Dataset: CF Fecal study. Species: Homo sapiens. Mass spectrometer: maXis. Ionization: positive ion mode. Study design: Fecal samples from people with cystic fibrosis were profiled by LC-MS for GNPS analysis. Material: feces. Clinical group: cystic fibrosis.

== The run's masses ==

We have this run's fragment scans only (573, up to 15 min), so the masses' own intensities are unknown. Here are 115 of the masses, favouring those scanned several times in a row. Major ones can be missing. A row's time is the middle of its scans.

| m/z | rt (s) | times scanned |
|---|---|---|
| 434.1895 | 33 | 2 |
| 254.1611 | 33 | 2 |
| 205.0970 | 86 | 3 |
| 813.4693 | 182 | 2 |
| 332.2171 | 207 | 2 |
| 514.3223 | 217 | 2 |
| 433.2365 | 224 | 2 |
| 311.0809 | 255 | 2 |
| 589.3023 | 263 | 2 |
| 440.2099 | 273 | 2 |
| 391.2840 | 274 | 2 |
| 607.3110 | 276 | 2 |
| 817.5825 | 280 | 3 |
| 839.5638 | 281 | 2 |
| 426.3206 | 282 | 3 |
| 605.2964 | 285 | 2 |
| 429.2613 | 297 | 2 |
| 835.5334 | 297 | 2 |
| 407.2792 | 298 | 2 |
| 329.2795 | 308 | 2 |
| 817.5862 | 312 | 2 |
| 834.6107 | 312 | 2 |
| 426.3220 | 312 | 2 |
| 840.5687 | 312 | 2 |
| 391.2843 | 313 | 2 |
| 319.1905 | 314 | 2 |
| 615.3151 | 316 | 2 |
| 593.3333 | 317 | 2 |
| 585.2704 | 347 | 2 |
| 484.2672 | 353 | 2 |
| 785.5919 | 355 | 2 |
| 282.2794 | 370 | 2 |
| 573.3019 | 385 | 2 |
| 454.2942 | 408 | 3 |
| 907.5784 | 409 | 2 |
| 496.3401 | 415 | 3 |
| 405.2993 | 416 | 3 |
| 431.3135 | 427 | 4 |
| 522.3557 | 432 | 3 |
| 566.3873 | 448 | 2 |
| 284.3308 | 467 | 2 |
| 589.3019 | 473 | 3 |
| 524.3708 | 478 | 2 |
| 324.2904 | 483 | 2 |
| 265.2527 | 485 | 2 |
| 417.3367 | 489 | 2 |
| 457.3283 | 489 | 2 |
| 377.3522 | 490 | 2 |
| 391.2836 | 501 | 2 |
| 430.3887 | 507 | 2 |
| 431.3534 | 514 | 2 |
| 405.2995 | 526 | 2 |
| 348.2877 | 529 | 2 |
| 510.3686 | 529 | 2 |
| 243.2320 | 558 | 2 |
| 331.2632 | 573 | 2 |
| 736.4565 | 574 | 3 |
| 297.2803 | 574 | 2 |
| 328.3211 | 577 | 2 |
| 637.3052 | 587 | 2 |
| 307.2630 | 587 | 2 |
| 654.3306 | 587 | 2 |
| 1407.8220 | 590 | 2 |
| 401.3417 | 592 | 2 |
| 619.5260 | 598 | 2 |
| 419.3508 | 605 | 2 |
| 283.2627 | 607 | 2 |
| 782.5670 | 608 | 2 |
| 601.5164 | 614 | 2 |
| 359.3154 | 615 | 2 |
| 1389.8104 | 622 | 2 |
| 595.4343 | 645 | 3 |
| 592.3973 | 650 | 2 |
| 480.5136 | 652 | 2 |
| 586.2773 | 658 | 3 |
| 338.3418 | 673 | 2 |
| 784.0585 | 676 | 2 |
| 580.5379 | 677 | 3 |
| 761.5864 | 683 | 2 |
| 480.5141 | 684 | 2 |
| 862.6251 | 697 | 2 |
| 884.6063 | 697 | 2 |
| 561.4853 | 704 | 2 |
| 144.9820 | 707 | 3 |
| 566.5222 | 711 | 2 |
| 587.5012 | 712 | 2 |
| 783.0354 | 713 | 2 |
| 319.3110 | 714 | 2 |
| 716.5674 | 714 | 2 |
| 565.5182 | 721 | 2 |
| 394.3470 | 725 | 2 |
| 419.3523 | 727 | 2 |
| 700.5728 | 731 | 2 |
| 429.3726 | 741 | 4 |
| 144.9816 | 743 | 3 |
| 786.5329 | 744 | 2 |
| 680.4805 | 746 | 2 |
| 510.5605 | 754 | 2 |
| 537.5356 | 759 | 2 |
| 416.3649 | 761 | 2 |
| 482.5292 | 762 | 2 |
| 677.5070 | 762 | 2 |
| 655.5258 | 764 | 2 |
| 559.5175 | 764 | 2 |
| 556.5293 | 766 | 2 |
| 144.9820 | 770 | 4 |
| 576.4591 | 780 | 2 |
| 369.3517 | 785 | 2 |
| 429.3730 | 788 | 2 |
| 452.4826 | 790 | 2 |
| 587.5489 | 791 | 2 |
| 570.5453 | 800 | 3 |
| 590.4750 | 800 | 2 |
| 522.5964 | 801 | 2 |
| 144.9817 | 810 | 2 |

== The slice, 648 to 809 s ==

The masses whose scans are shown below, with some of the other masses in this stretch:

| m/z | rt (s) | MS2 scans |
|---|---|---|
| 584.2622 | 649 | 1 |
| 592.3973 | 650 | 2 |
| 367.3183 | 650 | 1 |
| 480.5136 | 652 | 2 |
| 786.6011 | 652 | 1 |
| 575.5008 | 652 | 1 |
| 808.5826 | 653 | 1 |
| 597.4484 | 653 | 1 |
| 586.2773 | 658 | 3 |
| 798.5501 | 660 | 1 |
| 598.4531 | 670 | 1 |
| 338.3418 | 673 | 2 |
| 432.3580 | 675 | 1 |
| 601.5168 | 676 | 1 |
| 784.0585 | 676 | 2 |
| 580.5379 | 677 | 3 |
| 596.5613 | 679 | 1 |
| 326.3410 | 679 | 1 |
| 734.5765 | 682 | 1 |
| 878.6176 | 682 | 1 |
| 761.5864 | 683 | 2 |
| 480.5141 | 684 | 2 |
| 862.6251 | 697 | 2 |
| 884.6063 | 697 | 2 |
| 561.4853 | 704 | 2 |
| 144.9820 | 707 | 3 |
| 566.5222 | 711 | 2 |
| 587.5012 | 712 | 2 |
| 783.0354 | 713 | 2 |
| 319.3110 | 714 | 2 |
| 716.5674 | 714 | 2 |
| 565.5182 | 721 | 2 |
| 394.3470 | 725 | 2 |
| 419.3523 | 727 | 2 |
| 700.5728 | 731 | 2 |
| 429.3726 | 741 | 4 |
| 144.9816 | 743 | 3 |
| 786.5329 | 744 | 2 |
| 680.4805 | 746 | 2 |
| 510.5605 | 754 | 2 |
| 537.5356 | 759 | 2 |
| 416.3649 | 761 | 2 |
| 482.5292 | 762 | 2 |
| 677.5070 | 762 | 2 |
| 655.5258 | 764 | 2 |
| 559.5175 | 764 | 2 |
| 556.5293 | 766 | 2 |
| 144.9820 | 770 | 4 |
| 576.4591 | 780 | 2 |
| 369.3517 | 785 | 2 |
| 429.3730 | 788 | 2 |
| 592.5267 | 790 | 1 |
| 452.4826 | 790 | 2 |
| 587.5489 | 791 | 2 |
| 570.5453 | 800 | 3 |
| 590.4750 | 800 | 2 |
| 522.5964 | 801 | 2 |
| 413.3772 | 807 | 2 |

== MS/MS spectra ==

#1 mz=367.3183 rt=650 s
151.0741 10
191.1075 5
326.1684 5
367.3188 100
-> Ion formula probably C21H44NaO3+. A better scan would help confirm this.

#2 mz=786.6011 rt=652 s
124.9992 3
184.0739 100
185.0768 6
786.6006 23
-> PC 36:2, C44H84NO8P, [M+H]+; phosphatidylcholine by its class-specific fragments. Sum composition; the individual chains are not resolved.
Peak formulas, by exact mass: 184.0739 = C5H15NO4P+; 786.6006 = C44H85NO8P+ (precursor)

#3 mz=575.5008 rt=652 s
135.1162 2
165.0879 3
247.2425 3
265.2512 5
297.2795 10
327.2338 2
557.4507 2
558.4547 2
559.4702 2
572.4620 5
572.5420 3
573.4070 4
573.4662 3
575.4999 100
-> Ion C35H68NaO4+, likely [M+Na]+ of C35H68O4; structure open. Likely class: Fatty Acyls. A better scan would help confirm this.
Peak formulas, by exact mass: 135.1162 = C10H15+; 165.0879 = C8H14NaO2+; 247.2425 = C18H31+; 297.2795 = C19H37O2+; 559.4702 = C34H64NaO4+ (CH4 lost); 575.4999 = C35H68NaO4+ (precursor)
Possible structures for C35H68O4 [M+Na]+ (probability): 3-hexadecanoyloxypropyl hexadecanoate, CCCCCCCCCCCCCCCC(=O)OCCCOC(=O)CCCCCCCCCCCCCCC 0.05; 2-hexadecanoyloxypropyl hexadecanoate, CCCCCCCCCCCCCCCC(=O)OCC(C)OC(=O)CCCCCCCCCCCCCCC 0.03; methyl 18-hexadecanoyloxyoctadecanoate, CCCCCCCCCCCCCCCC(=O)OCCCCCCCCCCCCCCCCCC(=O)OC 0.03; something else 0.89

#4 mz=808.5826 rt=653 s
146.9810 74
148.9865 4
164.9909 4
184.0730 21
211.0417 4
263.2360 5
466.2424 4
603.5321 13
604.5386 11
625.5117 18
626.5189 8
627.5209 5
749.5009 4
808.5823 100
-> Lipid PC 36:2 (C44H84NO8P, [M+Na]+); chains and positions are not fixed. This ion alone may not settle the call.
Peak formulas, by exact mass: 146.9810 = C2H5NaO4P+; 263.2360 = C18H31O+; 808.5823 = C44H84NNaO8P+ (precursor)

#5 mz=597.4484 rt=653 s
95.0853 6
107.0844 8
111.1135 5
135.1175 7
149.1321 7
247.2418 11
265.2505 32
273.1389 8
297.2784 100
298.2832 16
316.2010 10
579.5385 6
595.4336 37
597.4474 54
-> By mass alone: 149.1321 C11H17+, 107.0844 C8H11+, 95.0853 C7H11+.

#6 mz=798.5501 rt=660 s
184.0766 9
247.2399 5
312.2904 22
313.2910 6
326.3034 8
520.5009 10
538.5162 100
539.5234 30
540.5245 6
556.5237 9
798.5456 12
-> Ion C40H81NO12P+, likely [M+H]+ of C40H80NO12P; structure open. Likely class: Sphingolipids.
Peak formulas, by exact mass: 312.2904 = C19H38NO2+; 326.3034 = C20H40NO2+; 538.5162 = C34H68NO3+; 798.5456 = C40H81NO12P+ (precursor)

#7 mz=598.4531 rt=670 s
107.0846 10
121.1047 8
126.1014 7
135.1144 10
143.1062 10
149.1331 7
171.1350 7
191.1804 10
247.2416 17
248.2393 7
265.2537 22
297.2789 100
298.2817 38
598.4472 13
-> By mass alone: 149.1331 C11H17+, 126.1014 C6H12N3+, 107.0846 C8H11+.

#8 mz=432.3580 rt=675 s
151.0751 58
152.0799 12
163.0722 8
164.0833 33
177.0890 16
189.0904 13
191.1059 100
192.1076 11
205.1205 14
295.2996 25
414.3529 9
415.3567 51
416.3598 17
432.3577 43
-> Formula candidates: C26H46N3O2+ 0.22.

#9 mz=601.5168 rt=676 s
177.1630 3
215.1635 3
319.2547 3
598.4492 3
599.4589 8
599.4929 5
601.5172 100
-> Ion formula probably C37H70NaO4+. This ion alone may not settle the call.

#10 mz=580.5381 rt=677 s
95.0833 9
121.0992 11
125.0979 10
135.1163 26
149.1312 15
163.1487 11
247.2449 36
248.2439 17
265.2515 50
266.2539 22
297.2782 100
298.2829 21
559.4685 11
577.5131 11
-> By mass alone: 163.1487 C12H19+, 149.1312 C11H17+, 135.1163 C10H15+.

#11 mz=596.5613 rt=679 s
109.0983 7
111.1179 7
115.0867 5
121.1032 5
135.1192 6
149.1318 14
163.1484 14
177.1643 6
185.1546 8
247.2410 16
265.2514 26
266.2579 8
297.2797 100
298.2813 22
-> Formula candidates: C37H74NO4+ 0.81. If C37H74NO4+: peaks explained: 297.2797 C19H37O2+, 265.2514 C18H33O+, 247.2410 C18H31+, 177.1643 C13H21+, 163.1484 C12H19+, 149.1318 C11H17+.

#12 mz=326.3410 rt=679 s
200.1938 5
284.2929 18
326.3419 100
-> The ion is C21H44NO+. A better scan would help confirm this.
Peak formulas, by exact mass: 284.2929 = C18H38NO+ (C3H6 lost); 326.3419 = C21H44NO+ (precursor)
Possible structures for C21H43NO [M+H]+ (probability): N-propan-2-yloctadecanamide, CCCCCCCCCCCCCCCCCC(=O)NC(C)C 0.11; 16-methyl-N-propan-2-ylheptadecanamide, CC(C)CCCCCCCCCCCCCCC(=O)NC(C)C 0.08; something else 0.81

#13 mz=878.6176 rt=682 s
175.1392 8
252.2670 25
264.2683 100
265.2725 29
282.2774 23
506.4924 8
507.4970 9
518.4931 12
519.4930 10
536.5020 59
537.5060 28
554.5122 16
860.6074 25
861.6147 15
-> A weak lead: Hex2Cer 34:1;O3, C46H87NO14, [M+H]+.
Peak formulas, by exact mass: 252.2670 = C17H34N+; 264.2683 = C18H34N+; 282.2774 = C18H36NO+; 506.4924 = C33H64NO2+; 518.4931 = C34H64NO2+; 536.5020 = C34H66NO3+; 554.5122 = C34H68NO4+; 860.6074 = C46H86NO13+ (H2O lost); 861.6147 = C46H87NO13+•

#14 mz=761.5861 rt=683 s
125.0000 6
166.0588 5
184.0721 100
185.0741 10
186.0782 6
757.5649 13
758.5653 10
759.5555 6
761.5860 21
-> Probably PC 34:1, C42H82NO8P, as [M+H]+. What was isolated is the M+1 isotope of that ion.

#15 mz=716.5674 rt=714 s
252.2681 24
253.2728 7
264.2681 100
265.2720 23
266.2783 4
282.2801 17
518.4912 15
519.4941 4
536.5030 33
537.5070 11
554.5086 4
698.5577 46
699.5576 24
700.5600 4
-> C40H77NO9, [M+H]+: HexCer 34:1;O3 or an isomer (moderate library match). (hexosylceramide).
Peak formulas, by exact mass: 252.2681 = C17H34N+; 264.2681 = C18H34N+; 282.2801 = C18H36NO+; 518.4912 = C34H64NO2+; 536.5030 = C34H66NO3+; 698.5577 = C40H76NO8+ (H2O lost)

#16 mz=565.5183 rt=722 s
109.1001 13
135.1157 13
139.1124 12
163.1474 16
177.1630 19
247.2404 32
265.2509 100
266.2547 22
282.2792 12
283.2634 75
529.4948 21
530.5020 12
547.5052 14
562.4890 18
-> The ion is C36H69O4+.
Peak formulas, by exact mass: 109.1001 = C8H13+; 135.1157 = C10H15+; 139.1124 = C9H15O+; 163.1474 = C12H19+; 177.1630 = C13H21+; 247.2404 = C18H31+; 265.2509 = C18H33O+; 283.2634 = C18H35O2+; 529.4948 = C36H65O2+ (2 H2O lost); 530.5020 = C36H66O2+•; 547.5052 = C36H67O3+ (H2O lost)

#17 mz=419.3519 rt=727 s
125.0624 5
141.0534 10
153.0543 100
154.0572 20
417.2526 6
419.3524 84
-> Ion C27H47O3+, likely [M+H]+ of C27H46O3; structure open.
Peak formulas, by exact mass: 141.0534 = C7H9O3+; 153.0543 = C8H9O3+; 419.3524 = C27H47O3+ (precursor)
Possible structures for C27H46O3 [M+H]+ (probability): CCCCCCCCCCCCCCCCCCCCC1=CC(=O)C=C(OC)C1=O (in silico) 0.08; COc1c(O)cc(O)cc1CCC(C)CCCC(C)CCCC(C)CCC=C(C)C 0.04; something else 0.88

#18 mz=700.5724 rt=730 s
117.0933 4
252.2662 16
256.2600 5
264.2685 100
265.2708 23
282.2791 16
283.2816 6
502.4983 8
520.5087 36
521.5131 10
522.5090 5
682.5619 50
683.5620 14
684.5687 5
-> [M+H]+ of HexCer 18:1;O2/16:0, C40H77NO8 (rule-based lipid annotation).
Peak formulas, by exact mass: 264.2685 = C18H34N+; 282.2791 = C18H36NO+; 502.4983 = C34H64NO+; 520.5087 = C34H66NO2+; 682.5619 = C40H76NO7+ (H2O lost)

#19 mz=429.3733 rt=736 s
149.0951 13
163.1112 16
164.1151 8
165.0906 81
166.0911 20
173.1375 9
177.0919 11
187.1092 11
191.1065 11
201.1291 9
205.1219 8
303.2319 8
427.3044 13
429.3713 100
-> The ion is C29H49O2+.
Peak formulas, by exact mass: 149.0951 = C10H13O+; 163.1112 = C11H15O+; 165.0906 = C10H13O2+; 191.1065 = C12H15O2+; 205.1219 = C13H17O2+; 303.2319 = C20H31O2+; 429.3713 = C29H49O2+ (precursor)

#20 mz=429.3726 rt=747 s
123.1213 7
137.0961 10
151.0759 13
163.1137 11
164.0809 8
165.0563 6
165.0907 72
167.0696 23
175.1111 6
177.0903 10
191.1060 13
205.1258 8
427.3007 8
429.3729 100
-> The ion is C29H49O2+.
Peak formulas, by exact mass: 137.0961 = C9H13O+; 151.0759 = C9H11O2+; 165.0907 = C10H13O2+; 175.1111 = C12H15O+; 177.0903 = C11H13O2+; 191.1060 = C12H15O2+; 429.3729 = C29H49O2+ (precursor)

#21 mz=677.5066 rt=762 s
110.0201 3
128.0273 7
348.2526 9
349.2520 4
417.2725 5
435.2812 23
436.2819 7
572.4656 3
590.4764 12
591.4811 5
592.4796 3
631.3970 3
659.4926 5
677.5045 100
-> Ion C37H70N2NaO7+, likely [M+Na]+ of C37H70N2O7; structure open. Likely class: Carboxylic acids and derivatives.
Peak formulas, by exact mass: 110.0201 = C3H5NNaO2+; 348.2526 = C21H34NO3+; 349.2520 = C25H33O+; 417.2725 = C22H38N2NaO4+; 435.2812 = C22H40N2NaO5+; 659.4926 = C37H68N2NaO6+ (H2O lost); 677.5045 = C37H70N2NaO7+ (precursor)
Possible structures for C37H70N2O7 [M+Na]+ (probability): CC(C)CCCCCCCCCCCC(=O)OC(CCCCCCCCCCCC(C)C)CC(=O)NCC(=O)NC(CO)C(=O)O 0.48; NAGlySer 15:0/17:0, CCCCCCCCCCCCCCC(=O)OC(CCCCCCCC)CCCCCCCC(=O)NCC(=O)NC(CO)C(=O)O 0.07; CCCC(C)CCCCCCCCCC(CC(=O)NCC(=O)NC(CO)C(=O)O)OC(=O)CCCCCCCCCCCC(C)C 0.05; something else 0.40

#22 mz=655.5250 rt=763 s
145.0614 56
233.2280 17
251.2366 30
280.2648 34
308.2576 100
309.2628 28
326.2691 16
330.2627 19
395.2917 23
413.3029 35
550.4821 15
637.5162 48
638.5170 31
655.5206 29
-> Appears at about the same time as scan 21, and together they fit one molecule, C37H70N2O7, as [M+Na]+ there and [M+H]+ here. So this ion is probably C37H71N2O7+.
Peak formulas, by exact mass: 145.0614 = C5H9N2O3+; 251.2366 = C17H31O+; 308.2576 = C19H34NO2+; 326.2691 = C19H36NO3+; 330.2627 = C18H36NO4+; 395.2917 = C22H39N2O4+; 550.4821 = C34H64NO4+; 637.5162 = C37H69N2O6+ (H2O lost); 655.5206 = C37H71N2O7+ (precursor)
Possible structures for C37H70N2O7 [M+H]+ (probability): CC(C)CCCCCCCCCCCC(=O)OC(CCCCCCCCCCCC(C)C)CC(=O)NCC(=O)NC(CO)C(=O)O 0.49; NAGlySer 15:0/17:0, CCCCCCCCCCCCCCC(=O)OC(CCCCCCCC)CCCCCCCC(=O)NCC(=O)NC(CO)C(=O)O 0.05; something else 0.46

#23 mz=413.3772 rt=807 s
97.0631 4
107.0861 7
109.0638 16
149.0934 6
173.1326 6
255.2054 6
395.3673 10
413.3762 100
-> The ion is C29H49O+. Likely class: Steroids and steroid derivatives.
Peak formulas, by exact mass: 107.0861 = C8H11+; 109.0638 = C7H9O+; 173.1326 = C13H17+; 395.3673 = C29H47+ (H2O lost); 413.3762 = C29H49O+ (precursor)

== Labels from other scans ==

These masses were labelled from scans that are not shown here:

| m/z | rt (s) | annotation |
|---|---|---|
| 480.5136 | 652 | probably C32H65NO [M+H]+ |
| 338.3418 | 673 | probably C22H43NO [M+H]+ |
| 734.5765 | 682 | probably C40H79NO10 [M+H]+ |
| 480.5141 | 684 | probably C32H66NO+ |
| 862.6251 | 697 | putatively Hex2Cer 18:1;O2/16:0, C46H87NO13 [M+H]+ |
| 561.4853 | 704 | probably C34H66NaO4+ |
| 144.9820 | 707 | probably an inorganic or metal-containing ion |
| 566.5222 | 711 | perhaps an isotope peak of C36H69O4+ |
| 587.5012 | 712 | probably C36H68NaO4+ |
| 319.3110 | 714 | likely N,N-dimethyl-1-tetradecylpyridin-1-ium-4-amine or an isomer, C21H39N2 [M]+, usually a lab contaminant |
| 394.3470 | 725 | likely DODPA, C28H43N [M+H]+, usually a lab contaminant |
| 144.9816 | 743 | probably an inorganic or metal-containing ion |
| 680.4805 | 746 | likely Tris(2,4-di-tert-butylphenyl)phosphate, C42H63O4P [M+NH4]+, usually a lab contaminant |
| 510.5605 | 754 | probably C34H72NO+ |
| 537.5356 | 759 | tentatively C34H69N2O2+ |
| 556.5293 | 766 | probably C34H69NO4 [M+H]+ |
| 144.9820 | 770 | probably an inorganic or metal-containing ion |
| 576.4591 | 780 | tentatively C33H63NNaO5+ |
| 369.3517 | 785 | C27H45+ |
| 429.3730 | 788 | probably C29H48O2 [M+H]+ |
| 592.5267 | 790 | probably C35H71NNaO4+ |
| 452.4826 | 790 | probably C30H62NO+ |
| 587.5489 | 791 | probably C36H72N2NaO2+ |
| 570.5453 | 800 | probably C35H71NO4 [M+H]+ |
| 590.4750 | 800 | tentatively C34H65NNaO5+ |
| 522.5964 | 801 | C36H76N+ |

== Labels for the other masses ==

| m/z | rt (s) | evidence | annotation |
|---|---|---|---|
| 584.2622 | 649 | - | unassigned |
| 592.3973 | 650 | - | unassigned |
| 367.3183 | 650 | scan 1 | tentatively C21H44NaO3+ |
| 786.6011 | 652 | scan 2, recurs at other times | PC 36:2, C44H84NO8P [M+H]+ (perhaps background, or a peak's tail) |
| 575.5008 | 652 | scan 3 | probably C35H68O4 [M+Na]+ |
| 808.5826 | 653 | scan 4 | likely PC 36:2, C44H84NO8P [M+Na]+ |
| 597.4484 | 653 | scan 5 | unassigned |
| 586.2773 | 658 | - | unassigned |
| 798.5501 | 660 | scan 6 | probably C40H80NO12P [M+H]+ |
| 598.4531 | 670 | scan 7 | unassigned |
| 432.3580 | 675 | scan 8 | unassigned |
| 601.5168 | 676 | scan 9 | tentatively C37H70NaO4+ |
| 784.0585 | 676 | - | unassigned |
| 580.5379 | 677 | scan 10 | unassigned |
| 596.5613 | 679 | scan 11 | unassigned |
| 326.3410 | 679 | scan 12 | probably C21H44NO+ |
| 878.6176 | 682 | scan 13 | tentatively Hex2Cer 34:1;O3, C46H87NO14 [M+H]+ |
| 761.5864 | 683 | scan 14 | perhaps an isotope peak of C42H83NO8P+ |
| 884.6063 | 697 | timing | probably [M+Na]+ of the molecule that gives 862.6251 (putatively Hex2Cer 18:1;O2/16:0) |
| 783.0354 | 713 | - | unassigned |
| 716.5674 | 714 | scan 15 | tentatively HexCer 34:1;O3 or an isomer, C40H77NO9 [M+H]+ |
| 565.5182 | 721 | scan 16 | C36H69O4+ |
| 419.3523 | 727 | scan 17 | probably C27H46O3 [M+H]+ |
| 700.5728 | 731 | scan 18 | HexCer 18:1;O2/16:0, C40H77NO8 [M+H]+ |
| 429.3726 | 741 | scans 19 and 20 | C29H49O2+ |
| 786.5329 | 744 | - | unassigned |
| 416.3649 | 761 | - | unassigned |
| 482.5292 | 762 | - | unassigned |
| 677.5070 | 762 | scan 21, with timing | probably [M+Na]+ of the molecule that gives 655.5258 (C37H70N2O7) |
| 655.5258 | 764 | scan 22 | probably C37H70N2O7 [M+H]+ |
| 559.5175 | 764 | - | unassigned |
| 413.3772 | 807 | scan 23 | C29H49O+ |

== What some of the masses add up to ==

- At 697 s, 2 masses probably come from one molecule, putatively Hex2Cer 18:1;O2/16:0 (C46H87NO13): 862.6251 [M+H]+ and 884.6063 [M+Na]+.
- At 764 s, 2 masses probably come from one molecule, C37H70N2O7: 655.5258 [M+H]+ and 677.5070 [M+Na]+.